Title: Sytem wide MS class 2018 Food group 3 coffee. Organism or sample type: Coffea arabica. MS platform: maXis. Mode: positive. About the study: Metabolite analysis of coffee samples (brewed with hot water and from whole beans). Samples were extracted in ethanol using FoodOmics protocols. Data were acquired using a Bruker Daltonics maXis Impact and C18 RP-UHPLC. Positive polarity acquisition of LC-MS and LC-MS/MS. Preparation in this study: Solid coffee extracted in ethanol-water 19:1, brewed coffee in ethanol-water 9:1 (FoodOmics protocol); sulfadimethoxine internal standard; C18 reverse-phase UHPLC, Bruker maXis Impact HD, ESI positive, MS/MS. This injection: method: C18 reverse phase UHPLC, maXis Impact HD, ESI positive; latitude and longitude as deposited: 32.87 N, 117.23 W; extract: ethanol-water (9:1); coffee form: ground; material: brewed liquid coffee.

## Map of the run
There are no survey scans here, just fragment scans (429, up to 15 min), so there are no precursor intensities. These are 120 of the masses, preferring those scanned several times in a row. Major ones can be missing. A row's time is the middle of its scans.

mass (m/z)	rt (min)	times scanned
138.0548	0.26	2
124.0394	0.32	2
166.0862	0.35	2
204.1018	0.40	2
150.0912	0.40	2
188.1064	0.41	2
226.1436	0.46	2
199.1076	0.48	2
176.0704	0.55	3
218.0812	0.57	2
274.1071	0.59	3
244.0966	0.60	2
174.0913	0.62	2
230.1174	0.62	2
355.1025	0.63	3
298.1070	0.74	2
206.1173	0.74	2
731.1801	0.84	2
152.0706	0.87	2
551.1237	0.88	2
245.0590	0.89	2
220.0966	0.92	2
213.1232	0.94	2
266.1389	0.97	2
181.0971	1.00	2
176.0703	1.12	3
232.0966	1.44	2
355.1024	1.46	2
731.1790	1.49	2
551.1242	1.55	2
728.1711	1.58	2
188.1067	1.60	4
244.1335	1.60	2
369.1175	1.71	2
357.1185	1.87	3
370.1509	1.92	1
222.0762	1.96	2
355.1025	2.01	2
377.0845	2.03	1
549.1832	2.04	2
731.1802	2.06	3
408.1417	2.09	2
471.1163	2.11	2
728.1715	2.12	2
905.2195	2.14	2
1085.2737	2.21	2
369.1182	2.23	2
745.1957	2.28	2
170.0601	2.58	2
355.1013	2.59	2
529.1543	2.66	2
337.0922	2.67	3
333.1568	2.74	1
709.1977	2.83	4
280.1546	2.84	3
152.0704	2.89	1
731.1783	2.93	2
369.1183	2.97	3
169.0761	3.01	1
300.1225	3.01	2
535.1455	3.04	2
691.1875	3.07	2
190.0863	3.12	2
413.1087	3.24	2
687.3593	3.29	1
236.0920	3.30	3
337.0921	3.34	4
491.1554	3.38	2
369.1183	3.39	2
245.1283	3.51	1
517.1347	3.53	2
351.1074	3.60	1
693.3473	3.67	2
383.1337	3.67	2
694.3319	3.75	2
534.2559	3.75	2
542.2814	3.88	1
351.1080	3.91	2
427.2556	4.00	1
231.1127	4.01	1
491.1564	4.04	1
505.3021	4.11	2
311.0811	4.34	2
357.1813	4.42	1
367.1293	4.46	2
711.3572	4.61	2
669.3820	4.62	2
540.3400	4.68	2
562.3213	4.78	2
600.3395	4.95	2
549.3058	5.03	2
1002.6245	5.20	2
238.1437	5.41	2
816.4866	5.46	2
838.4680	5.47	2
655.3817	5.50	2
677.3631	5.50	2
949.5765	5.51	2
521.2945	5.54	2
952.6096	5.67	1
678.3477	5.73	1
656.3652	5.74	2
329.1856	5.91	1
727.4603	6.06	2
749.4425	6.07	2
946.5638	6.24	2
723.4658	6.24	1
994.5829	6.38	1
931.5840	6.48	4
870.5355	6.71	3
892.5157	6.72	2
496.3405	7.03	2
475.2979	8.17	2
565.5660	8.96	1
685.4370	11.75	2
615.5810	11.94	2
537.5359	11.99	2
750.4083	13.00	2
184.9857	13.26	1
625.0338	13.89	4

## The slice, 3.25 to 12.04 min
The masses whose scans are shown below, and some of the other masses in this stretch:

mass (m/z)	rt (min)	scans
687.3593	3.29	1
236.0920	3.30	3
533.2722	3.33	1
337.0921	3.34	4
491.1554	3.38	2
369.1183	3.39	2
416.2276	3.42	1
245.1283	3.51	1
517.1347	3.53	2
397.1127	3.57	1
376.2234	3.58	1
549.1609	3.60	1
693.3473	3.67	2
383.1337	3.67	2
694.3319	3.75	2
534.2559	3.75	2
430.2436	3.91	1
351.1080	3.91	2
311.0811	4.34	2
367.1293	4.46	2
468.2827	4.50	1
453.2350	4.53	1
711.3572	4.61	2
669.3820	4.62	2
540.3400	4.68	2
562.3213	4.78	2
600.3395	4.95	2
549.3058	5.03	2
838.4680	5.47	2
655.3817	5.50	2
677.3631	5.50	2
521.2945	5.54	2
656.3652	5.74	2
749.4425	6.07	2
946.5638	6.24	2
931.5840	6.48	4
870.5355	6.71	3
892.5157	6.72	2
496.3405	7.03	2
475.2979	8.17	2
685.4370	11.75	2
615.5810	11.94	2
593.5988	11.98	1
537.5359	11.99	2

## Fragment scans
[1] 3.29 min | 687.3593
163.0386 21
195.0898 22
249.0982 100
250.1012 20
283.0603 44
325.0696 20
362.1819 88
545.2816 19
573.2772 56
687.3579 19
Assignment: Ion C31H47N10O8+, likely [M+H]+ of C31H46N10O8; structure open.
Peaks:
687.3579 precursor
573.2772 C26H37N8O7+ loss of C5H10N2O
545.2816 C25H37N8O6+ loss of C6H10N2O2
249.0982 C11H13N4O3+
195.0898 C10H13NO3+•
163.0386 C9H7O3+

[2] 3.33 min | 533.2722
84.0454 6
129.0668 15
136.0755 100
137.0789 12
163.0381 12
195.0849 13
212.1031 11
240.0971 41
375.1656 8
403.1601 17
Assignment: Tentative composition C25H37N6O7+.
Peaks:
403.1601 C19H23N4O6+ loss of C6H14N2O
375.1656 C18H23N4O5+ loss of C7H14N2O2
240.0971 C10H14N3O4+
212.1031 C9H14N3O3+
163.0381 C9H7O3+
136.0755 C8H10NO+
129.0668 C5H9N2O2+

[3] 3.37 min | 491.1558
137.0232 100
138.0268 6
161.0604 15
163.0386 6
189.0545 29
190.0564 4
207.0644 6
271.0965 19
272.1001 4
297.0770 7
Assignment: Tentative composition C24H27O11+.
Peaks:
271.0965 C16H15O4+
207.0644 C11H11O4+
189.0545 C11H9O3+
163.0386 C9H7O3+
161.0604 C10H9O2+
137.0232 C7H5O3+

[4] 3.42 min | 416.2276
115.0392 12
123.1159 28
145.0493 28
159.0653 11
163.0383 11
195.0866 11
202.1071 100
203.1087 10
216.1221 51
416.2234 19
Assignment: Ion C20H34NO8+, likely [M+H]+ of C20H33NO8; structure open. A better scan would help confirm this.
Peaks:
416.2234 precursor
216.1221 C10H18NO4+
202.1071 C9H16NO4+
195.0866 C7H15O6+
163.0383 C9H7O3+
159.0653 C7H11O4+
145.0493 C6H9O4+
123.1159 C9H15+
115.0392 C5H7O3+

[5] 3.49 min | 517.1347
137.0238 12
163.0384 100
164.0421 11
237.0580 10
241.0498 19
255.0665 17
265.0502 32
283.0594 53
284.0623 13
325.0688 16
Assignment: Ion C25H25O12+, likely [M+H]+ of C25H24O12; structure open. A better scan would help confirm this.
Peaks:
283.0594 C16H11O5+
265.0502 C16H9O4+
241.0498 C14H9O4+
163.0384 C9H7O3+
137.0238 C7H5O3+

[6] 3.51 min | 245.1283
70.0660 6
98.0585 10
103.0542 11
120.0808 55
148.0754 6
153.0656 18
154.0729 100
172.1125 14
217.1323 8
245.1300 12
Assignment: Likely cyclo(L-Phe-D-Pro), O=C1NC(Cc2ccccc2)C(=O)N2CCCC12 or a close isomer (C14H16N2O2, [M+H]+). Likely class: Carboxylic acids and derivatives.
Peaks:
245.1300 precursor
172.1125 C12H14N+ loss of C2H3NO2
154.0729 C7H10N2O2+•
153.0656 C7H9N2O2+ loss of C7H8
148.0754 C9H10NO+ loss of C5H7NO
120.0808 C8H10N+ loss of C6H7NO2
103.0542 C8H7+ loss of C6H10N2O2
70.0660 C4H8N+ loss of C10H9NO2

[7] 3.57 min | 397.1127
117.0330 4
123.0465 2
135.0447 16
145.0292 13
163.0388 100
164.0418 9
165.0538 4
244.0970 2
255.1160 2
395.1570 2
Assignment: Ion C18H21O10+, likely [M+H]+ of C18H20O10; structure open.
Peaks:
165.0538 C9H9O3+
163.0388 C9H7O3+
145.0292 C9H5O2+
135.0447 C8H7O2+
117.0330 C8H5O+
Possible structures for C18H20O10 [M+H]+ (probability):
COC(=O)C12CC(O)C(O)C(O1)C(COC(=O)C=Cc1ccc(O)c(O)c1)O2 0.10
CC(=O)OC1(C(=O)O)CC(O)C(OC(=O)C=Cc2ccc(O)c(O)c2)C(O)C1 0.04
CC(=O)OC1C(O)CC(O)(C(=O)O)CC1OC(=O)C=Cc1ccc(O)c(O)c1 0.03
something else 0.83

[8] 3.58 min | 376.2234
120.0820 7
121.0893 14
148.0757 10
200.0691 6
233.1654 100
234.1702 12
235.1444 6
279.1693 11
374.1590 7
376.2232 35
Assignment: Formula candidates: C20H30N3O4+, score 0.25. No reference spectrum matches.

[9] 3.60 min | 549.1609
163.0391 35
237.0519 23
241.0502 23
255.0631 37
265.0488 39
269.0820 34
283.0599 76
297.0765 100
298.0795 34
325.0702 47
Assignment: Tentative composition C26H29O13+.
Peaks:
325.0702 C18H13O6+
297.0765 C17H13O5+
283.0599 C16H11O5+
265.0488 C16H9O4+
241.0502 C14H9O4+
163.0391 C9H7O3+

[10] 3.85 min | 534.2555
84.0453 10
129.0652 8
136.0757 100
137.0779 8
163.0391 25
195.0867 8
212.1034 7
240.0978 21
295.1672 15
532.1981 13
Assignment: Ion C25H36N5O8+, likely [M+H]+ of C25H35N5O8; structure open. Likely class: Polypeptides.
Peaks:
295.1672 C18H21N3O+•
240.0978 C10H14N3O4+
212.1034 C9H14N3O3+
163.0391 C9H7O3+
136.0757 C8H10NO+
129.0652 C5H9N2O2+
84.0453 C4H6NO+
Possible structures for C25H35N5O8 [M+H]+ (probability):
CC(C)CC(NC(=O)C(Cc1ccc(O)cc1)NC(=O)C(CCC(N)=O)NC(=O)C1CCC(=O)N1)C(=O)O (in silico) 0.08
CCC(C)C(NC(=O)C(Cc1ccc(O)cc1)NC(=O)C(CCC(N)=O)NC(=O)C1CCC(=O)N1)C(=O)O (in silico) 0.04
something else 0.88

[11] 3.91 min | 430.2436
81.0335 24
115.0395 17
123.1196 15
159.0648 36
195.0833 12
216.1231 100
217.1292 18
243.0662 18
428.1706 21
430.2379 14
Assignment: Tentative composition C21H36NO8+.
Peaks:
216.1231 C10H18NO4+
159.0648 C7H11O4+
115.0395 C5H7O3+
81.0335 C5H5O+

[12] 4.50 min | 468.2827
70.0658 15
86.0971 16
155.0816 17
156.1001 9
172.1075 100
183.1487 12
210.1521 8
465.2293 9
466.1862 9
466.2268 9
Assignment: Small ions: 172.1075 C7H14N3O2+, 155.0816 C7H11N2O2+. No confident formula. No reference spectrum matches.

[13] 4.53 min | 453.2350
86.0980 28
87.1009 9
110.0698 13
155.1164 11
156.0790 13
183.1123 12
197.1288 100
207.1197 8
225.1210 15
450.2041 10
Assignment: No confident formula. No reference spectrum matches.

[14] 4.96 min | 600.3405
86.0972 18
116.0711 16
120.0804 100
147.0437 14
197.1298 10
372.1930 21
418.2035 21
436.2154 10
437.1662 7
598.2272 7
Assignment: Ion C31H46N5O7+, likely [M+H]+ of C31H45N5O7; structure open. A better scan would help confirm this.
Peaks:
436.2154 C29H28N2O2+•
147.0437 C9H7O2+
120.0804 C8H10N+
116.0711 C5H10NO2+
86.0972 C5H12N+
Possible structures for C31H45N5O7 [M+H]+ (probability):
CCC(C)C(NC(=O)C(Cc1ccccc1)NC(=O)C(CC(C)C)NC(=O)C1CCC(=O)N1)C(=O)N1CCCC1C(=O)O (in silico) 0.08
CCC(C)C(NC(=O)C1CCC(=O)N1)C(=O)NC(Cc1ccccc1)C(=O)NC(C(=O)N1CCCC1C(=O)O)C(C)CC (in silico) 0.06
something else 0.86

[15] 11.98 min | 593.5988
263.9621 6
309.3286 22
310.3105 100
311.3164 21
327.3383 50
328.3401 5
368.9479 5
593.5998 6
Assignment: Likely CCCCCCCCCCCCCCCCCC(=O)NCCNC(=O)CCCCCCCCCCCCCCCCC or a close isomer (C38H76N2O2, [M+H]+).
Peaks:
593.5998 precursor
310.3105 C20H40NO+

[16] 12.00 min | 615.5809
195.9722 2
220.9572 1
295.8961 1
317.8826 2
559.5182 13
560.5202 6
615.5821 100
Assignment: Elutes with scan 15, and the two masses fit one molecule, C38H76N2O2, as [M+H]+ there and [M+Na]+ here. Likely CCCCCCCCCCCCCCCCCC(=O)NCCNC(=O)CCCCCCCCCCCCCCCCC or a close isomer (C38H76N2O2, [M+Na]+). This ion alone may not settle the call.
Peaks:
615.5821 precursor
559.5182 C34H68N2NaO2+ loss of C4H8

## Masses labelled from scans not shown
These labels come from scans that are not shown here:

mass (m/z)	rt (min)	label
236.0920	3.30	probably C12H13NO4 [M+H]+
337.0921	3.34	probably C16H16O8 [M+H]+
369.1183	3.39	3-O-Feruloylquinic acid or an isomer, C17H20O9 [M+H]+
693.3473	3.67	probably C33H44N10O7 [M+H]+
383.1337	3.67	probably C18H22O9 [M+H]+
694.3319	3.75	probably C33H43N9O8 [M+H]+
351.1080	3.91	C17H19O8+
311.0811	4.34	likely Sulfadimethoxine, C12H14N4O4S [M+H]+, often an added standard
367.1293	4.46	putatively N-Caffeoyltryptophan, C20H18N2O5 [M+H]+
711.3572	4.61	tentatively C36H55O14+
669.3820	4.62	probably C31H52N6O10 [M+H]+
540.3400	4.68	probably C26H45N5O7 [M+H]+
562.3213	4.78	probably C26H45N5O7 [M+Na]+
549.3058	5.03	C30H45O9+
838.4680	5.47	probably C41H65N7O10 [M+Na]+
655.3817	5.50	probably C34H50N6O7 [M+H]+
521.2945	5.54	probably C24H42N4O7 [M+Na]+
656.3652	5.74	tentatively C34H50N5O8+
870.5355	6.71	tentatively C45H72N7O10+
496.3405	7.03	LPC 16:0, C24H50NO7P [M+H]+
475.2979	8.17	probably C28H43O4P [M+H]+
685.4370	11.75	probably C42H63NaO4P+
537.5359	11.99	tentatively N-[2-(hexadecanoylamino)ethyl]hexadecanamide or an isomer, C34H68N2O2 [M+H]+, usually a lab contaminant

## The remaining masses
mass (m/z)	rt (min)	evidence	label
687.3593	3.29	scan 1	probably C31H46N10O8 [M+H]+
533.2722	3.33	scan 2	tentatively C25H37N6O7+
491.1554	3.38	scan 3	tentatively C24H27O11+
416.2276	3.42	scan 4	probably C20H33NO8 [M+H]+
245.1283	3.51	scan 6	likely cyclo(L-Phe-D-Pro) or an isomer, C14H16N2O2 [M+H]+
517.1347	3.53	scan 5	probably C25H24O12 [M+H]+
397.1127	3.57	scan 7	probably C18H20O10 [M+H]+
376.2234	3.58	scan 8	unknown
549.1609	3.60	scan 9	tentatively C26H29O13+
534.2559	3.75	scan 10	probably C25H35N5O8 [M+H]+
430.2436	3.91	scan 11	tentatively C21H36NO8+
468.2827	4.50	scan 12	unknown
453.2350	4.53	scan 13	unknown
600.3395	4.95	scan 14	probably C31H45N5O7 [M+H]+
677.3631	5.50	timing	probably [M+Na]+ of the molecule that gives 655.3817 (C34H50N6O7)
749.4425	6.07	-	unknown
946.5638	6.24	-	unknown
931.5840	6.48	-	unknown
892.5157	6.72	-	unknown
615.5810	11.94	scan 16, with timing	probably [M+Na]+ of the molecule that gives 593.5988 (C38H76N2O2), usually a lab contaminant
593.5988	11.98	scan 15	likely CCCCCCCCCCCCCCCCCC(=O)NCCNC(=O)CCCCCCCCCCCCCCCCC or an isomer, C38H76N2O2 [M+H]+, usually a lab contaminant

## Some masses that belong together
- At 5.50 min, 2 masses probably come from one molecule, C34H50N6O7: 655.3817 [M+H]+ and 677.3631 [M+Na]+.
- At 11.98 min, 2 masses probably come from one molecule, likely CCCCCCCCCCCCCCCCCC(=O)NCCNC(=O)CCCCCCCCCCCCCCCCC or an isomer (C38H76N2O2), usually a lab contaminant: 593.5988 [M+H]+ and 615.5810 [M+Na]+.